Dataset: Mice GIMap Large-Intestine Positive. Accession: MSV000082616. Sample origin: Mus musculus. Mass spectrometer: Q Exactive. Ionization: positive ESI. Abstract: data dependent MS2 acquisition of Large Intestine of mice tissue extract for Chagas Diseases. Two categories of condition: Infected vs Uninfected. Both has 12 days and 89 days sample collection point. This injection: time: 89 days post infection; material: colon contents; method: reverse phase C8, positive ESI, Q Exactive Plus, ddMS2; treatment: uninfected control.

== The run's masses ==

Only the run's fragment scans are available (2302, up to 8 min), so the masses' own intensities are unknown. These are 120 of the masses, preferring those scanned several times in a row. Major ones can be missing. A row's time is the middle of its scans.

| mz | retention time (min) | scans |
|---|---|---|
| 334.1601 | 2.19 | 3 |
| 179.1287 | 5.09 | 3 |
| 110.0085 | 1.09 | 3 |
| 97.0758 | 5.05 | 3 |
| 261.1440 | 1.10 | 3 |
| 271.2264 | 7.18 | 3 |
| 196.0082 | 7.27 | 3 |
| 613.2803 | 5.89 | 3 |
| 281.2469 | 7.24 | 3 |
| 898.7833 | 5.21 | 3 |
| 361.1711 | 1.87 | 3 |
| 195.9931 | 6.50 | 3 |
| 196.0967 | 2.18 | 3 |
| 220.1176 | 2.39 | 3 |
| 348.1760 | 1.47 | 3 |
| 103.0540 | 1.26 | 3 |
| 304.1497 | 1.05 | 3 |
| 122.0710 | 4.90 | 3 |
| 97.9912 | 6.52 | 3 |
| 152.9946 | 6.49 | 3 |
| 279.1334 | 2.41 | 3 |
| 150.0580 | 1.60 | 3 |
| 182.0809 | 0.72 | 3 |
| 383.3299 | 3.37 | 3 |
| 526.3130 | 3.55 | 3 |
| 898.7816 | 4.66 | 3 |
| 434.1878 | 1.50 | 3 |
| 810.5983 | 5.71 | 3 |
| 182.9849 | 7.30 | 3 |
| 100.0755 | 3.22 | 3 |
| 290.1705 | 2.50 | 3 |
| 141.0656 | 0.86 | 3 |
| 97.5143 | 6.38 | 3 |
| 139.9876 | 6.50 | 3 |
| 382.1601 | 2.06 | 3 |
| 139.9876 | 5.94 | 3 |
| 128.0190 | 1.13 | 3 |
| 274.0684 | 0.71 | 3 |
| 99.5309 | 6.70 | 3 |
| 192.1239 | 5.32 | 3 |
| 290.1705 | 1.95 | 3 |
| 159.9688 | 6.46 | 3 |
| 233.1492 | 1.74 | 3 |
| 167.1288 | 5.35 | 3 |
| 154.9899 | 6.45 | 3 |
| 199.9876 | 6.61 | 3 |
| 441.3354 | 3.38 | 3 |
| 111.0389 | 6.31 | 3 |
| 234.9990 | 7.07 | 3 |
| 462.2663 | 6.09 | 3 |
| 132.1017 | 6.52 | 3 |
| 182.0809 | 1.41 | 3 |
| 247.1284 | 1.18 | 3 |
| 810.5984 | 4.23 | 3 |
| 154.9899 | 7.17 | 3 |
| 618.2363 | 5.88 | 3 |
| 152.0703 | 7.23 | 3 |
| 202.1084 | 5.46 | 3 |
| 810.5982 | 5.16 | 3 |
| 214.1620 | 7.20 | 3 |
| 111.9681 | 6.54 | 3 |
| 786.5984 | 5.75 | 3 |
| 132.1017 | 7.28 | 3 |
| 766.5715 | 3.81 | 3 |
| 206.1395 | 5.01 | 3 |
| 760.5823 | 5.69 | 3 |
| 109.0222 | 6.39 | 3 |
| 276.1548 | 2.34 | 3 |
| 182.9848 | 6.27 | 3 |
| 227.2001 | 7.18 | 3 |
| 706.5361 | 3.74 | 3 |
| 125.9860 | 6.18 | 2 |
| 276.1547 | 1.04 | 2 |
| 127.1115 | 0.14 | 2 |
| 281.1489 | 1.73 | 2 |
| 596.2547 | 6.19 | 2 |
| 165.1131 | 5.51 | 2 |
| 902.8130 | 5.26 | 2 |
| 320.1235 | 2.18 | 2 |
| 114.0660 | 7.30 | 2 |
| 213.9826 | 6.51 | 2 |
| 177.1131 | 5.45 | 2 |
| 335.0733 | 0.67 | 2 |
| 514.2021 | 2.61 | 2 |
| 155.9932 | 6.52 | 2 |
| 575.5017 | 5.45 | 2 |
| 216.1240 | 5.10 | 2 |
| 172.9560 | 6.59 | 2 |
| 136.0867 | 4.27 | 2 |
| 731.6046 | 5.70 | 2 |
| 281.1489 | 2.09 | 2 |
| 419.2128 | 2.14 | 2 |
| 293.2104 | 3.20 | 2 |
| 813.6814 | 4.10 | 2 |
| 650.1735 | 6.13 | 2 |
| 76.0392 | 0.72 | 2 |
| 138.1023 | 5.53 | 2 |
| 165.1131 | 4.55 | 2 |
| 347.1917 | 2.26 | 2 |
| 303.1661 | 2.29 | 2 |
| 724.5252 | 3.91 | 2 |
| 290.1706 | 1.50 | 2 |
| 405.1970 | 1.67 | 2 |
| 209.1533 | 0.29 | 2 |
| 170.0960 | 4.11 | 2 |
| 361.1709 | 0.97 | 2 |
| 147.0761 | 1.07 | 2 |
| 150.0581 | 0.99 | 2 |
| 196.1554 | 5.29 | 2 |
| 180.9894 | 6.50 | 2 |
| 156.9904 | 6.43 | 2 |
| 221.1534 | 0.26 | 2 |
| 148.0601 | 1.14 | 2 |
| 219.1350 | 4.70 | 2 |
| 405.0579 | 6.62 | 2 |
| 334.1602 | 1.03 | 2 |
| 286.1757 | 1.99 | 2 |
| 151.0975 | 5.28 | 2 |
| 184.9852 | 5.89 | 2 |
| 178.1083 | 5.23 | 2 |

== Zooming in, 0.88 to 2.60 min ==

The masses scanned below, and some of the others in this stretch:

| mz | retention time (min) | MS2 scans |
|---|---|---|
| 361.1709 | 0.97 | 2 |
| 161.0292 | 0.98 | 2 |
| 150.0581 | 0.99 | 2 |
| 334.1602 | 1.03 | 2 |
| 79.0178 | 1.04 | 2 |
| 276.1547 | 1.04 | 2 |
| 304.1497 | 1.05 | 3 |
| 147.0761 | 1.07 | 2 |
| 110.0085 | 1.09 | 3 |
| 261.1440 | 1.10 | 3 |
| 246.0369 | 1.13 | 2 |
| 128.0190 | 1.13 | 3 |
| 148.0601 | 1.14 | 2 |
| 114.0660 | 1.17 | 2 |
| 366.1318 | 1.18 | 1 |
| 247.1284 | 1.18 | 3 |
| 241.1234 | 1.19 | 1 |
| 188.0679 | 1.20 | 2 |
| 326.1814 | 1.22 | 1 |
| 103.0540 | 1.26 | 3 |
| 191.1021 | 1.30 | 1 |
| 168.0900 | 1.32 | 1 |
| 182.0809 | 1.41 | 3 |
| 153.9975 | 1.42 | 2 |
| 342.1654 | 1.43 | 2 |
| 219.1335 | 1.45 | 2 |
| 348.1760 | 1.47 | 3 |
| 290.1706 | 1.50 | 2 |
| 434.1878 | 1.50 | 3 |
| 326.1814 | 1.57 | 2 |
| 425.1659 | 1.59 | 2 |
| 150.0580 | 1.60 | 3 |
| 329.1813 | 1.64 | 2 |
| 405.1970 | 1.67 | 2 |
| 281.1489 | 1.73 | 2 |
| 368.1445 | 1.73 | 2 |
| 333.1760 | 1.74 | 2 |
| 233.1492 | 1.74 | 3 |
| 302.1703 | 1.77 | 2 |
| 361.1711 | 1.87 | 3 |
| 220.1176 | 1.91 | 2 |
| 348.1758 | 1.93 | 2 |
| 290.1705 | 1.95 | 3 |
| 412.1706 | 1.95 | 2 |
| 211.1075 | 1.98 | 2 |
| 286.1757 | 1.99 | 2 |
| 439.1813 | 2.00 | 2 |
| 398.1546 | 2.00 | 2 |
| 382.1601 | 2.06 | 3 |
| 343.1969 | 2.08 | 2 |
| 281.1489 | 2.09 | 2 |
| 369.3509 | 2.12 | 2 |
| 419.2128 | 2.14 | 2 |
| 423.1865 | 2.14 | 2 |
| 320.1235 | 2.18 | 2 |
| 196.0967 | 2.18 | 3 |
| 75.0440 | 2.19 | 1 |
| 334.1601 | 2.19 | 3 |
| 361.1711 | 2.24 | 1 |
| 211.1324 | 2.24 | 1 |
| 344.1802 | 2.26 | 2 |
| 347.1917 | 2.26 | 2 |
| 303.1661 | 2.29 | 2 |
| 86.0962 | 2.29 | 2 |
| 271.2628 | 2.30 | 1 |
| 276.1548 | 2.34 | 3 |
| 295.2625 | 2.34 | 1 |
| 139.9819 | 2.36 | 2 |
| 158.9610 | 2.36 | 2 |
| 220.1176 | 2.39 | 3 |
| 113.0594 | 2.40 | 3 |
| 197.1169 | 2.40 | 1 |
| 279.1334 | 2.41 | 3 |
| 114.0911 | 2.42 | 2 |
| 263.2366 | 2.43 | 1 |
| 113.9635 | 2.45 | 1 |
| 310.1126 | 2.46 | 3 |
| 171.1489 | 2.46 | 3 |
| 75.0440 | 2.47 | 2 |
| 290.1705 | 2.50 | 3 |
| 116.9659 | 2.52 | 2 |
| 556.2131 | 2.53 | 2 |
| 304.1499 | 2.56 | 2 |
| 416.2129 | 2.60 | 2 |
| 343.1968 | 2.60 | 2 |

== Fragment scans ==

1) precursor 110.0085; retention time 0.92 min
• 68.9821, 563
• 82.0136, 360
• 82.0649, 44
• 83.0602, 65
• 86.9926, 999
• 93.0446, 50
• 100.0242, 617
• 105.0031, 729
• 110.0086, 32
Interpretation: Likely magnesium adduct ion: MgC3H4NO2+. Estimated probability 0.97.

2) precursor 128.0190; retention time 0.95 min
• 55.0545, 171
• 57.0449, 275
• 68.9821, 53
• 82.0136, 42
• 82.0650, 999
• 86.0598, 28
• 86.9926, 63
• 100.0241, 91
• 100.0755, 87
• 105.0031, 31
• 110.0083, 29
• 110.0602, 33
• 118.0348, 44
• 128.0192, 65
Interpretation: By mass alone: 57.0449 C2H5N2+. Formula: undetermined. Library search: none.

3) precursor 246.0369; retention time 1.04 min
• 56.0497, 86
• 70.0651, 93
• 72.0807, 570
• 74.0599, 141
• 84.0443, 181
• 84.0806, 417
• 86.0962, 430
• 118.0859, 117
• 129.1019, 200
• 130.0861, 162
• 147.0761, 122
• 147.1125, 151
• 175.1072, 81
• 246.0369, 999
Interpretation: Tentative composition C10H9NNaO5+. Another ion of the same compound would help confirm this. Some main peaks are unassigned, so the spectrum may be mixed.

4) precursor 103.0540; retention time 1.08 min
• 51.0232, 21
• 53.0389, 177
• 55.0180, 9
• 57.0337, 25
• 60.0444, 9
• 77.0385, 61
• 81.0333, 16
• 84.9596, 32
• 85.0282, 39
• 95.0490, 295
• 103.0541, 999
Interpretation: Composition C8H7+; not identified further.

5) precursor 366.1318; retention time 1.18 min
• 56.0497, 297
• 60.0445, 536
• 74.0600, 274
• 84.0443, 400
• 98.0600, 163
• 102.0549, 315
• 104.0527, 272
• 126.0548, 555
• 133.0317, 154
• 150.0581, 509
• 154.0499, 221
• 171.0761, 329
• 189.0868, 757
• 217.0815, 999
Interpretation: Ion C13H24N3O7S+, likely [M+H]+ of C13H23N3O7S; structure open. Estimated probability 0.80.
Structure candidates for C13H23N3O7S [M+H]+, most likely first:
Ser-Glu-Met, CSCCC(NC(=O)C(CCC(=O)O)NC(=O)C(N)CO)C(=O)O: 21%
Thr-Asp-Met, CSCCC(NC(=O)C(CC(=O)O)NC(=O)C(N)C(C)O)C(=O)O: 18%
not listed: 61%
Peak formulas, by exact mass:
m/z 56.0497 C3H6N+
m/z 60.0445 C2H6NO+
m/z 74.0600 C3H8NO+
m/z 84.0443 C4H6NO+
m/z 98.0600 C5H8NO+
m/z 102.0549 C4H8NO2+
m/z 104.0527 C4H10NS+
m/z 126.0548 C6H8NO2+
m/z 133.0317 C5H9O2S+
m/z 150.0581 C5H12NO2S+
m/z 154.0499 C7H8NO3+
m/z 171.0761 C7H11N2O3+ (C6H13NO4S lost)
m/z 189.0868 C7H13N2O4+ (C6H11NO3S lost)
m/z 217.0815 C8H13N2O5+ (C5H11NO2S lost)

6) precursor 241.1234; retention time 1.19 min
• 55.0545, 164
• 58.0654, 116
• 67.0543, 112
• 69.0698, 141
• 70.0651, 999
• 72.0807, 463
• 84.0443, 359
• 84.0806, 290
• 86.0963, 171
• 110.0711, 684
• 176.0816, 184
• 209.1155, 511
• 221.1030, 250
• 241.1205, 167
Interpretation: By mass alone: 110.0711 C5H8N3+, 86.0963 C5H12N+, 72.0807 C4H10N+, 70.0651 C4H8N+, 69.0698 C5H9+, 67.0543 C5H7+, 58.0654 C3H8N+, 55.0545 C4H7+. Possible markers: 110.0711 (histidine immonium), 86.0963 (leucine or isoleucine immonium), 70.0651 (proline immonium). Formula: undetermined. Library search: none.

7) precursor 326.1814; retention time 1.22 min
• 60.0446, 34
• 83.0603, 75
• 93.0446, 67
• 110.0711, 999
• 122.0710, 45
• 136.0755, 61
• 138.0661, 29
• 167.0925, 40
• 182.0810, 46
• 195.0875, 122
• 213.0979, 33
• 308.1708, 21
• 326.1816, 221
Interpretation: Ion C14H24N5O4+, likely [M+H]+ of C14H23N5O4; structure open. Estimated probability 1.00. Likely class: Polypeptides.
Structure candidates for C14H23N5O4 [M+H]+, most likely first:
CC(C)CC(NC(=O)CNC(=O)C(N)Cc1cnc[nH]1)C(=O)O: 6%
CCC(C)C(NC(=O)CNC(=O)C(N)Cc1cnc[nH]1)C(=O)O: 5%
not listed: 89%
Peak formulas, by exact mass:
m/z 83.0603 C4H7N2+
m/z 93.0446 C5H5N2+
m/z 110.0711 C5H8N3+
m/z 122.0710 C6H8N3+
m/z 136.0755 C8H10NO+ (C6H14N4O3 lost)
m/z 167.0925 C7H11N4O+ (C7H13NO3 lost)
m/z 182.0810 C9H12NO3+ (C5H12N4O lost)
m/z 195.0875 C8H11N4O2+ (C6H13NO2 lost)
m/z 326.1816 C14H24N5O4+ precursor

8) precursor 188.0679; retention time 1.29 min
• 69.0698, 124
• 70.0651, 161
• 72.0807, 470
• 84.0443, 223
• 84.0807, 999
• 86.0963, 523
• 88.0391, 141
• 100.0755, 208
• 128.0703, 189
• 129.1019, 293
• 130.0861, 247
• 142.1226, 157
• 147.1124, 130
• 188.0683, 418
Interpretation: Tentative composition C9H11NNaO2+. Another ion of the same compound would help confirm this. Estimated probability 0.66.
Peak formulas, by exact mass:
m/z 69.0698 C5H9+ (C4H2NNaO2 lost)
m/z 70.0651 C4H8N+ (C5H3NaO2 lost)
m/z 84.0443 C4H6NO+ (C5H5NaO lost)
m/z 84.0807 C5H10N+ (C4HNaO2 lost)
m/z 88.0391 C3H6NO2+ (C6H5Na lost)
m/z 100.0755 C5H10NO+ (C4HNaO lost)
m/z 128.0703 C6H10NO2+ (C3HNa lost)
m/z 188.0683 C9H11NNaO2+ precursor

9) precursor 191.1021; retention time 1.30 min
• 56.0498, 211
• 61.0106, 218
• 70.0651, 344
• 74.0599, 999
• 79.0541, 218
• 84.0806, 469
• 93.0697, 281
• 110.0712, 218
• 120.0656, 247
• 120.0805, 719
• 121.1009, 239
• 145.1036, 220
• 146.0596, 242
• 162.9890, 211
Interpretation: Tentative composition C7H15N2O4+.

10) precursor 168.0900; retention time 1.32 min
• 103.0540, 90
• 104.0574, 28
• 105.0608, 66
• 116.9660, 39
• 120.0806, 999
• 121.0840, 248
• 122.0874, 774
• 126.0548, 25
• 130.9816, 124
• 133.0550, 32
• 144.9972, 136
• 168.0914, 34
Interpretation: By mass alone: 120.0806 C8H10N+, 103.0540 C8H7+. Possible markers: 120.0806 (phenylalanine immonium). Formula: undetermined. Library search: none.

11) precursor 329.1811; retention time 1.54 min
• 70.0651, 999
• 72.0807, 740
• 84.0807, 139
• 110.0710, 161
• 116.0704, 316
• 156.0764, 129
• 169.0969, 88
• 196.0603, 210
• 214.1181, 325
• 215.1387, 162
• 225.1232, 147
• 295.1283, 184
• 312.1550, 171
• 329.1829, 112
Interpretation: [M+H]+ of C14H24N4O5; a weak lead is Val-Asn-Pro, CC(C)C(N)C(=O)NC(CC(N)=O)C(=O)N1CCCC1C(=O)O or something close to it. Estimated probability 0.52.
Structure candidates for C14H24N4O5 [M+H]+, most likely first:
Val-Asn-Pro, CC(C)C(N)C(=O)NC(CC(N)=O)C(=O)N1CCCC1C(=O)O: 39%
not listed: 61%
Peak formulas, by exact mass:
m/z 70.0651 C4H8N+
m/z 72.0807 C4H10N+
m/z 84.0807 C5H10N+
m/z 110.0710 C5H8N3+
m/z 116.0704 C5H10NO2+
m/z 156.0764 C6H10N3O2+ (C8H15NO3 lost)
m/z 169.0969 C8H13N2O2+ (C6H12N2O3 lost)
m/z 196.0603 C9H10NO4+ (C5H15N3O lost)
m/z 214.1181 C9H16N3O3+ (C5H9NO2 lost)
m/z 215.1387 C10H19N2O3+ (C4H6N2O2 lost)
m/z 225.1232 C11H17N2O3+ (C3H8N2O2 lost)
m/z 312.1550 C14H22N3O5+ (NH3 lost)
m/z 329.1829 C14H25N4O5+ precursor

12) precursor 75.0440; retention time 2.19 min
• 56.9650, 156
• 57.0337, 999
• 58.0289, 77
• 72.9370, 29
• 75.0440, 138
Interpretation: Ion C3H7O2+, likely [M+H]+ of C3H6O2; structure open. Estimated probability 0.98.
Structure candidates, most likely first:
propionate, CCC(=O)O as [M+H]+: 21%
Reuterin, O=CCCO as [M+H]+: 13%
Hydroxyacetone, CC(=O)CO as [M+H]+: 11%
Glycerol, OCC(O)CO as [M+H-H2O]+: 5%
not listed: 50%
Peak formulas, by exact mass:
m/z 57.0337 C3H5O+ (H2O lost)
m/z 75.0440 C3H7O2+ precursor

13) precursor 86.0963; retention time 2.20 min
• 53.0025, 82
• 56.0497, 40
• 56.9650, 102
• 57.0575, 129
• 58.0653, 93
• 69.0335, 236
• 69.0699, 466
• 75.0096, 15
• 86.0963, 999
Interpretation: Ion C5H12N+, likely [M+H]+ of C5H11N; structure open. Estimated probability 0.80.
Structure candidates for C5H11N [M+H]+, most likely first:
pentan-2-imine, CCCC(C)=N: 7%
Piperidine, C1CCNCC1: 6%
2-methylbutan-1-imine, CCC(C)C=N: 3%
not listed: 84%
Peak formulas, by exact mass:
m/z 56.0497 C3H6N+ (C2H6 lost)
m/z 58.0653 C3H8N+ (C2H4 lost)
m/z 69.0699 C5H9+ (NH3 lost)
m/z 86.0963 C5H12N+ precursor

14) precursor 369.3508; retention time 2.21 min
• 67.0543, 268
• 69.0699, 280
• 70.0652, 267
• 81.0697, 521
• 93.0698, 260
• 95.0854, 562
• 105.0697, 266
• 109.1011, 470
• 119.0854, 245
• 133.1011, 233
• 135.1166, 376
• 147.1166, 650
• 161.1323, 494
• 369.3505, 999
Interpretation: By mass alone: 161.1323 C12H17+, 147.1166 C11H15+, 135.1166 C10H15+, 133.1011 C10H13+, 119.0854 C9H11+, 109.1011 C8H13+, 105.0697 C8H9+, 95.0854 C7H11+, 93.0698 C7H9+, 81.0697 C6H9+, 70.0652 C4H8N+, 69.0699 C5H9+, 67.0543 C5H7+. Possible markers: 70.0652 (proline immonium). Formula: undetermined. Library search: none.

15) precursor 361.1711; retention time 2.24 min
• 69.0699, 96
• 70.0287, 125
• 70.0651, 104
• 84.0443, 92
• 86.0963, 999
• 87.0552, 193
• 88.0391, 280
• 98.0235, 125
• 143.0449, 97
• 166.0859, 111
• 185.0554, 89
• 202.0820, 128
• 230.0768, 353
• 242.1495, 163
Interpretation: [M+H]+ of C14H24N4O7; a weak lead is Asn-Asp-Ile, CCC(C)C(NC(=O)C(CC(=O)O)NC(=O)C(N)CC(N)=O)C(=O)O or something close to it. Estimated probability 0.51. Likely class: Polypeptides.
Structure candidates for C14H24N4O7 [M+H]+, most likely first:
Asn-Asp-Ile, CCC(C)C(NC(=O)C(CC(=O)O)NC(=O)C(N)CC(N)=O)C(=O)O: 26%
Asn-Asp-Leu, CC(C)CC(NC(=O)C(CC(=O)O)NC(=O)C(N)CC(N)=O)C(=O)O: 5%
not listed: 69%
Peak formulas, by exact mass:
m/z 69.0699 C5H9+
m/z 70.0287 C3H4NO+
m/z 70.0651 C4H8N+
m/z 84.0443 C4H6NO+
m/z 86.0963 C5H12N+
m/z 87.0552 C3H7N2O+
m/z 88.0391 C3H6NO2+
m/z 98.0235 C4H4NO2+
m/z 143.0449 C5H7N2O3+
m/z 166.0859 C9H12NO2+ (C5H13N3O5 lost)
m/z 185.0554 C7H9N2O4+ (C7H16N2O3 lost)
m/z 202.0820 C7H12N3O4+ (C7H13NO3 lost)
m/z 230.0768 C8H12N3O5+ (C6H13NO2 lost)
m/z 242.1495 C11H20N3O3+ (C3H5NO4 lost)

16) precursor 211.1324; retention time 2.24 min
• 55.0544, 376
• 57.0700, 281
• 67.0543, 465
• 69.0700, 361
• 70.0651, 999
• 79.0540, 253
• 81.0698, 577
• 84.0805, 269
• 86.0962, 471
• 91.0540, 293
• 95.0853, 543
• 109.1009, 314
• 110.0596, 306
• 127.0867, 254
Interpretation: By mass alone: 109.1009 C8H13+, 95.0853 C7H11+, 91.0540 C7H7+, 86.0962 C5H12N+, 81.0698 C6H9+, 79.0540 C6H7+, 69.0700 C5H9+, 67.0543 C5H7+, 57.0700 C4H9+, 55.0544 C4H7+. Possible markers: 91.0540 (benzyl or tropylium), 86.0962 (leucine or isoleucine immonium). Formula: undetermined. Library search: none.

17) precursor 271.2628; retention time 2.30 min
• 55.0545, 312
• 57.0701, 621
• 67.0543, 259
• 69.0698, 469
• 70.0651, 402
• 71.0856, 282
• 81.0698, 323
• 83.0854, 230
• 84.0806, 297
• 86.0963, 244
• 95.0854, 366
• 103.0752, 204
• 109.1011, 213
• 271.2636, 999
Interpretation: By mass alone: 103.0752 C5H11O2+, 83.0854 C6H11+, 71.0856 C5H11+, 70.0651 C4H8N+, 69.0698 C5H9+, 67.0543 C5H7+, 57.0701 C4H9+, 55.0545 C4H7+. Possible markers: 70.0651 (proline immonium). Formula: undetermined. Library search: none.

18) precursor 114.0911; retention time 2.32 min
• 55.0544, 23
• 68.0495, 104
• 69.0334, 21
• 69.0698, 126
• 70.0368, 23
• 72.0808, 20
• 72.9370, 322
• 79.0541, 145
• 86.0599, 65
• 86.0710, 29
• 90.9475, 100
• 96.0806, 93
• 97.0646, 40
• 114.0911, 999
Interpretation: Tentatively Caprolactam, OC1=NCCCCC1 (C6H11NO, [M+H]+). Estimated probability 0.68.
Structure candidates, most likely first:
Caprolactam, OC1=NCCCCC1 as [M+H]+: 68%
Aminocaproic acid, NCCCCCC(=O)O as [M+H-H2O]+: 4%
not listed: 28%
Peak formulas, by exact mass:
m/z 55.0544 C4H7+ (C2H5NO lost)
m/z 68.0495 C4H6N+ (C2H6O lost)
m/z 69.0334 C4H5O+ (C2H7N lost)
m/z 69.0698 C5H9+ (CH3NO lost)
m/z 72.0808 C4H10N+ (C2H2O lost)
m/z 79.0541 C6H7+ (H2O + NH3 lost)
m/z 86.0599 C4H8NO+ (C2H4 lost)
m/z 96.0806 C6H10N+ (H2O lost)
m/z 97.0646 C6H9O+ (NH3 lost)
m/z 114.0911 C6H12NO+ precursor

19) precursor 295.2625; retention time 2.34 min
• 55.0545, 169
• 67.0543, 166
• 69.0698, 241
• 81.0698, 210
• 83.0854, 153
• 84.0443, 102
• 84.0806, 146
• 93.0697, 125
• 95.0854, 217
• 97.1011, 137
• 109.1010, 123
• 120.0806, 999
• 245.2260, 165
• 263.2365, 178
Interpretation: Losses from the precursor: CH4O to 263.2365. By mass alone: 109.1010 C8H13+, 97.1011 C7H13+, 95.0854 C7H11+, 93.0697 C7H9+, 84.0806 C5H10N+, 84.0443 C4H6NO+, 83.0854 C6H11+, 81.0698 C6H9+, 69.0698 C5H9+, 67.0543 C5H7+, 55.0545 C4H7+. Formula: undetermined. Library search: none.

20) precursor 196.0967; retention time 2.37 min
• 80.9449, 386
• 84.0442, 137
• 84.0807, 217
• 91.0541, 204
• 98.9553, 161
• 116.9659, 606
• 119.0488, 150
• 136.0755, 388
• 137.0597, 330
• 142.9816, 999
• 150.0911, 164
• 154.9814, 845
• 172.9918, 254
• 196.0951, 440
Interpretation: Composition C10H14NO3+; not identified further. Some main peaks are unassigned, so the spectrum may be mixed.

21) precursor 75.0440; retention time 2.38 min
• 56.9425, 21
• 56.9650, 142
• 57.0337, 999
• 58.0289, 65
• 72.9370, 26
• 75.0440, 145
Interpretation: Ion C3H7O2+, likely [M+H]+ of C3H6O2; structure open. Estimated probability 0.98.
Structure candidates, most likely first:
propionate, CCC(=O)O as [M+H]+: 21%
Reuterin, O=CCCO as [M+H]+: 13%
Hydroxyacetone, CC(=O)CO as [M+H]+: 11%
Glycerol, OCC(O)CO as [M+H-H2O]+: 5%
not listed: 50%
Peak formulas, by exact mass:
m/z 57.0337 C3H5O+ (H2O lost)
m/z 75.0440 C3H7O2+ precursor

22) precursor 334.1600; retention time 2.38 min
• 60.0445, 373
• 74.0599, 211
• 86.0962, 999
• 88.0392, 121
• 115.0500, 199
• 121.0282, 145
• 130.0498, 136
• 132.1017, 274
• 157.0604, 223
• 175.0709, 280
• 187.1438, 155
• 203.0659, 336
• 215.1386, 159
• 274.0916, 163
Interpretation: [M+H]+ of C13H23N3O7; a weak lead is Ser-Asp-Ile, CCC(C)C(NC(=O)C(CC(=O)O)NC(=O)C(N)CO)C(=O)O or something close to it. Estimated probability 0.51. Likely class: Polypeptides.
Structure candidates for C13H23N3O7 [M+H]+, most likely first:
Ser-Asp-Ile, CCC(C)C(NC(=O)C(CC(=O)O)NC(=O)C(N)CO)C(=O)O: 14%
Ser-Asp-Leu, CC(C)CC(NC(=O)C(CC(=O)O)NC(=O)C(N)CO)C(=O)O: 7%
not listed: 79%
Peak formulas, by exact mass:
m/z 60.0445 C2H6NO+
m/z 74.0599 C3H8NO+
m/z 86.0962 C5H12N+
m/z 88.0392 C3H6NO2+
m/z 115.0500 C4H7N2O2+
m/z 121.0282 C7H5O2+
m/z 130.0498 C5H8NO3+
m/z 132.1017 C6H14NO2+
m/z 157.0604 C6H9N2O3+ (C7H15NO4 lost)
m/z 175.0709 C6H11N2O4+ (C7H13NO3 lost)
m/z 187.1438 C9H19N2O2+ (C4H5NO5 lost)
m/z 203.0659 C7H11N2O5+ (C6H13NO2 lost)
m/z 215.1386 C10H19N2O3+ (C3H5NO4 lost)
m/z 274.0916 C11H16NO7+ (C2H8N2 lost)

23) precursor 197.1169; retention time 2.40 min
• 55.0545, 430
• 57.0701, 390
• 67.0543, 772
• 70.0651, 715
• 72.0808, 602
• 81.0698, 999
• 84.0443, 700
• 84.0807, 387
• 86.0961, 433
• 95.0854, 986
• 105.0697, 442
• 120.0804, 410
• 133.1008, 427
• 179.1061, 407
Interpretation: Losses from the precursor: H2O to 179.1061, CH2O2 + H2O to 133.1008. By mass alone: 133.1008 C10H13+, 120.0804 C8H10N+, 105.0697 C8H9+, 95.0854 C7H11+, 86.0961 C5H12N+, 81.0698 C6H9+, 72.0808 C4H10N+, 67.0543 C5H7+, 57.0701 C4H9+, 55.0545 C4H7+. Possible markers: 120.0804 (phenylalanine immonium), 86.0961 (leucine or isoleucine immonium). Formula: undetermined. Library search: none.

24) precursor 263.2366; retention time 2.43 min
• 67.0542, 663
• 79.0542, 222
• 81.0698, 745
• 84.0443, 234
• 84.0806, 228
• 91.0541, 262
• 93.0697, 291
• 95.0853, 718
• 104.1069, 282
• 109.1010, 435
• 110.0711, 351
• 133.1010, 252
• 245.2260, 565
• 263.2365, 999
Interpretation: Losses from the precursor: H2O to 245.2260. By mass alone: 133.1010 C10H13+, 109.1010 C8H13+, 95.0853 C7H11+, 93.0697 C7H9+, 91.0541 C7H7+, 81.0698 C6H9+, 79.0542 C6H7+, 67.0542 C5H7+. Possible markers: 91.0541 (benzyl or tropylium). Formula: undetermined. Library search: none.

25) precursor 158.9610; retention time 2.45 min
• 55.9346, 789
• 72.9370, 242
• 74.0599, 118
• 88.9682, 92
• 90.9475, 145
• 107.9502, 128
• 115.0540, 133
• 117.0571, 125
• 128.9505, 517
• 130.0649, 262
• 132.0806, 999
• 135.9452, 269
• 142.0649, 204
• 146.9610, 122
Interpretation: Likely inorganic or metal-containing ion. Estimated probability 0.80.

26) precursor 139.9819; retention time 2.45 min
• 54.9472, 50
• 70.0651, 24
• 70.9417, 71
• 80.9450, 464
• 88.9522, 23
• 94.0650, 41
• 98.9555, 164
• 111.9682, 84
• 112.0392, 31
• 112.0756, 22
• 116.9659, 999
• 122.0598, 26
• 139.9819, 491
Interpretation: Likely inorganic or metal-containing ion. Estimated probability 0.80.

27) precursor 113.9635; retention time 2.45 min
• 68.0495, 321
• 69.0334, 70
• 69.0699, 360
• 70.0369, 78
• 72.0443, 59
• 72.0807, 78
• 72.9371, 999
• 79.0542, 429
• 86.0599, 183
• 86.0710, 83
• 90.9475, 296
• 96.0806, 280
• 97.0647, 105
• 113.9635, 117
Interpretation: Likely iron adduct ion: FeC2H4NO+. Estimated probability 0.97.

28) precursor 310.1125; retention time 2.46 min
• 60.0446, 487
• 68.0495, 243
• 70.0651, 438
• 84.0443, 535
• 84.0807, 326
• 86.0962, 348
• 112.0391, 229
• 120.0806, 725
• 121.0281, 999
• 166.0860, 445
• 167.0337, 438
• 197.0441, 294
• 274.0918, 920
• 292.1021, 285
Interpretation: Likely N-acetylneuraminate, CC(=O)NC1C(O)CC(O)(C(=O)O)OC1C(O)C(O)CO or a close isomer (C11H19NO9, [M+H]+). Estimated probability 0.74. Likely class: Organooxygen compounds.
Structure candidates for C11H19NO9 [M+H]+, most likely first:
N-acetylneuraminate, CC(=O)NC1C(O)CC(O)(C(=O)O)OC1C(O)C(O)CO: 48%
Aceneuramic acid, CC(=O)NC(C(O)CC(=O)C(=O)O)C(O)C(O)C(O)CO: 6%
not listed: 46%
Peak formulas, by exact mass:
m/z 60.0446 C2H6NO+
m/z 68.0495 C4H6N+
m/z 70.0651 C4H8N+
m/z 84.0443 C4H6NO+
m/z 84.0807 C5H10N+
m/z 86.0962 C5H12N+
m/z 112.0391 C5H6NO2+ (C6H14O7 lost)
m/z 120.0806 C8H10N+
m/z 121.0281 C7H5O2+
m/z 166.0860 C9H12NO2+
m/z 167.0337 C8H7O4+
m/z 197.0441 C9H9O5+
m/z 274.0918 C11H16NO7+ (2 H2O lost)
m/z 292.1021 C11H18NO8+ (H2O lost)

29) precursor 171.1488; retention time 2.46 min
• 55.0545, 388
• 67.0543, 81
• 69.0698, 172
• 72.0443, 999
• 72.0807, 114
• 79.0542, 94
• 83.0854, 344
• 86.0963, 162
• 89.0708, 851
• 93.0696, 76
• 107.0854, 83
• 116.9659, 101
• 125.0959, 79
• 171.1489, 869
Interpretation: Ion C9H19N2O+, likely [M+H]+ of C9H18N2O; structure open. Estimated probability 0.89.
Structure candidates for C9H18N2O [M+H]+, most likely first:
3-Cyclohexyl-1,1-dimethylurea, CN(C)C(=O)NC1CCCCC1: 22%
not listed: 78%
Peak formulas, by exact mass:
m/z 55.0545 C4H7+ (C5H12N2O lost)
m/z 67.0543 C5H7+ (C4H12N2O lost)
m/z 69.0698 C5H9+ (C4H10N2O lost)
m/z 72.0443 C3H6NO+ (C6H13N lost)
m/z 72.0807 C4H10N+ (C5H9NO lost)
m/z 79.0542 C6H7+
m/z 83.0854 C6H11+ (C3H8N2O lost)
m/z 86.0963 C5H12N+ (C4H7NO lost)
m/z 89.0708 C3H9N2O+ (C6H10 lost)
m/z 93.0696 C7H9+
m/z 107.0854 C8H11+
m/z 125.0959 C8H13O+ (CH6N2 lost)
m/z 171.1489 C9H19N2O+ precursor

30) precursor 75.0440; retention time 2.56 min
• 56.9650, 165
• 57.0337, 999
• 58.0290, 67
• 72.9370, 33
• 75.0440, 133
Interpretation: Ion C3H7O2+, likely [M+H]+ of C3H6O2; structure open. Estimated probability 0.98.
Structure candidates, most likely first:
propionate, CCC(=O)O as [M+H]+: 21%
Reuterin, O=CCCO as [M+H]+: 13%
Hydroxyacetone, CC(=O)CO as [M+H]+: 11%
Glycerol, OCC(O)CO as [M+H-H2O]+: 5%
not listed: 50%
Peak formulas, by exact mass:
m/z 57.0337 C3H5O+ (H2O lost)
m/z 75.0440 C3H7O2+ precursor

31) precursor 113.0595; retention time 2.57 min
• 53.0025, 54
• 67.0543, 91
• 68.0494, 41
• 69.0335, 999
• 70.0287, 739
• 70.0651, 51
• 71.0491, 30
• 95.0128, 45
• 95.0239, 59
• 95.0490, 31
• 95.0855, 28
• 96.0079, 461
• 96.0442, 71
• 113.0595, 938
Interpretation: Composition C6H9O2+; not identified further.

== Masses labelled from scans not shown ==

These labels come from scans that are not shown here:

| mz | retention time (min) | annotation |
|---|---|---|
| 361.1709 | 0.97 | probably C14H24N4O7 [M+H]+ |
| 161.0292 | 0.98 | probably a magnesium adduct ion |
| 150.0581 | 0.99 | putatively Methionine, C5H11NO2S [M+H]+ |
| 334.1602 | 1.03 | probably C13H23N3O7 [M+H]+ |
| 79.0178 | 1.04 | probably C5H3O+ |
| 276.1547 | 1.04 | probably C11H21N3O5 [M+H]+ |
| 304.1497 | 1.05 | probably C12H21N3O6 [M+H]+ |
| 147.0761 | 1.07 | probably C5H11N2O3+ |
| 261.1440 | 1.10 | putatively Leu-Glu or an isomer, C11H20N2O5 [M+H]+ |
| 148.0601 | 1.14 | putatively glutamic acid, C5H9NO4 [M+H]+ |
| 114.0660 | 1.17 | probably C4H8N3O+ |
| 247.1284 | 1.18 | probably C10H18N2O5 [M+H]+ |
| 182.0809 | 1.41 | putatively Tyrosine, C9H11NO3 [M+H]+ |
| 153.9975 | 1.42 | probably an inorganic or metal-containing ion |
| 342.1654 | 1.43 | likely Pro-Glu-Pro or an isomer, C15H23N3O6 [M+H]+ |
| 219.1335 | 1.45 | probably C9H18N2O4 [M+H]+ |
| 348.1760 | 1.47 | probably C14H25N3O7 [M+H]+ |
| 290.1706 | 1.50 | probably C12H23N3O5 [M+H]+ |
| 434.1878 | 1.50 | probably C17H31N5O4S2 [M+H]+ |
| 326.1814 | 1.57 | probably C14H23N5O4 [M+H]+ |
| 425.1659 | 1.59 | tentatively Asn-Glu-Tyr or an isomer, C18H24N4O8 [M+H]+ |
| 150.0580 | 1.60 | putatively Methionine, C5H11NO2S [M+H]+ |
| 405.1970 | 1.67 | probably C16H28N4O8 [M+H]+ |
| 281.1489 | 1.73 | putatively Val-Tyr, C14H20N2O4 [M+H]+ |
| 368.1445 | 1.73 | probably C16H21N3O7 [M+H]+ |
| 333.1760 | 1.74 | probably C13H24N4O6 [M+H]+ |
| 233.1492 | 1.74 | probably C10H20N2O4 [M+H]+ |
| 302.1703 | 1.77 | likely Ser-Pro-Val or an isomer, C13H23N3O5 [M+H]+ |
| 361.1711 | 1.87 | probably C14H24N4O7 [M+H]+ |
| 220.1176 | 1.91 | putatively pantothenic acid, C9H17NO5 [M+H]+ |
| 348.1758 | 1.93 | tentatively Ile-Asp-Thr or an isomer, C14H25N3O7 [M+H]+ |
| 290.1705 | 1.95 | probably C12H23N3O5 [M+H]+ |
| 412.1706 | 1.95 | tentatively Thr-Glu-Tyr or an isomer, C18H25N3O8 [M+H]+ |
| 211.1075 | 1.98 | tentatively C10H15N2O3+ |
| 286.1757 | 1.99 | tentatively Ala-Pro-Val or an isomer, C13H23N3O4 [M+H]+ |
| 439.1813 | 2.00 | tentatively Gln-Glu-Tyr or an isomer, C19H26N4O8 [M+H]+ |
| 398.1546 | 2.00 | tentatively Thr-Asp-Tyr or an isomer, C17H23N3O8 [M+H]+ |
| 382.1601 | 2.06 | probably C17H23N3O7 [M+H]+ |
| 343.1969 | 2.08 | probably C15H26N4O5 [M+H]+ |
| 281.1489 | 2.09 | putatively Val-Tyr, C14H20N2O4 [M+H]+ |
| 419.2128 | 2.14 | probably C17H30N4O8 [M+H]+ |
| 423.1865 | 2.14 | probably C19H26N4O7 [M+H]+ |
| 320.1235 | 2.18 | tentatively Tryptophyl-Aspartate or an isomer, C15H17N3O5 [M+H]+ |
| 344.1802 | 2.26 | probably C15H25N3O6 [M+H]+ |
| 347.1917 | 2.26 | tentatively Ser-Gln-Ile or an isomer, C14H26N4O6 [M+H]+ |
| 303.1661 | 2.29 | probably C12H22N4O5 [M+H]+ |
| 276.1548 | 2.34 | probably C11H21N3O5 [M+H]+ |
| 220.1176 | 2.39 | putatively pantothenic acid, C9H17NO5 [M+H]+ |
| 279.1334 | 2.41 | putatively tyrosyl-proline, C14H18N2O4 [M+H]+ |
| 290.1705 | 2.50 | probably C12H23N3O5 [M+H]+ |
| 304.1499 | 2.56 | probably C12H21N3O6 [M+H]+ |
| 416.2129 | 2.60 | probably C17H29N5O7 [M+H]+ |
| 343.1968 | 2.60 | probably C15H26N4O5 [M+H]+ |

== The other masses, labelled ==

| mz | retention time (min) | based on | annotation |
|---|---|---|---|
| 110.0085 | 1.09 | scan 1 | probably a magnesium adduct ion |
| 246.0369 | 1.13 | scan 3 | tentatively C10H9NNaO5+ (the spectrum may be mixed) |
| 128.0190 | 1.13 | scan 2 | unknown |
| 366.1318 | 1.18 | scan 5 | probably C13H23N3O7S [M+H]+ |
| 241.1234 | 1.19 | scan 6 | unknown |
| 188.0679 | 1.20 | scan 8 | tentatively C9H11NNaO2+ |
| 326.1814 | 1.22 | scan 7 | probably C14H23N5O4 [M+H]+ |
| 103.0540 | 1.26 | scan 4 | probably C8H7+ |
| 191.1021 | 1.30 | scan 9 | tentatively C7H15N2O4+ |
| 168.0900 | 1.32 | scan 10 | unknown |
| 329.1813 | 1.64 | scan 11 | tentatively Val-Asn-Pro or an isomer, C14H24N4O5 [M+H]+ |
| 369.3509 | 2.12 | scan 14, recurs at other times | unknown (perhaps background, or a peak's tail) |
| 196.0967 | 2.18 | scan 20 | probably C10H14NO3+ (the spectrum may be mixed) |
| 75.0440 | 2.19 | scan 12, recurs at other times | probably C3H6O2 [M+H]+ (perhaps background, or a peak's tail) |
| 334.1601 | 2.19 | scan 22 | tentatively Ser-Asp-Ile or an isomer, C13H23N3O7 [M+H]+ |
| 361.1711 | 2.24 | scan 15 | tentatively Asn-Asp-Ile or an isomer, C14H24N4O7 [M+H]+ |
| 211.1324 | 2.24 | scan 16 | unknown |
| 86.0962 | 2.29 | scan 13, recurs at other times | probably C5H11N [M+H]+ (perhaps background, or a peak's tail) |
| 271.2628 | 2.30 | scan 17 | unknown |
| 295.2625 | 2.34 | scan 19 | unknown |
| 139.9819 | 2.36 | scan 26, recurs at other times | probably an inorganic or metal-containing ion (perhaps background, or a peak's tail) |
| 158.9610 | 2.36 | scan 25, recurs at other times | probably an inorganic or metal-containing ion (perhaps background, or a peak's tail) |
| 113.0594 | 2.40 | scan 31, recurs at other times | probably C6H9O2+ (perhaps background, or a peak's tail) |
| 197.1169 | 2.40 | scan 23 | unknown |
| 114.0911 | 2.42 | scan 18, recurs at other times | tentatively Caprolactam, C6H11NO [M+H]+, usually a lab contaminant (perhaps background, or a peak's tail) |
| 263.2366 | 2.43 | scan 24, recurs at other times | unknown (perhaps background, or a peak's tail) |
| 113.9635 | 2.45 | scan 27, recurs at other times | probably an iron adduct ion (perhaps background, or a peak's tail) |
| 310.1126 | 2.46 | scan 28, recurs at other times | likely N-acetylneuraminate or an isomer, C11H19NO9 [M+H]+ (perhaps background, or a peak's tail) |
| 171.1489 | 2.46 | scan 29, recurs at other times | probably C9H18N2O [M+H]+ (perhaps background, or a peak's tail) |
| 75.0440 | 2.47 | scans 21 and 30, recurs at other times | probably C3H6O2 [M+H]+ (perhaps background, or a peak's tail) |
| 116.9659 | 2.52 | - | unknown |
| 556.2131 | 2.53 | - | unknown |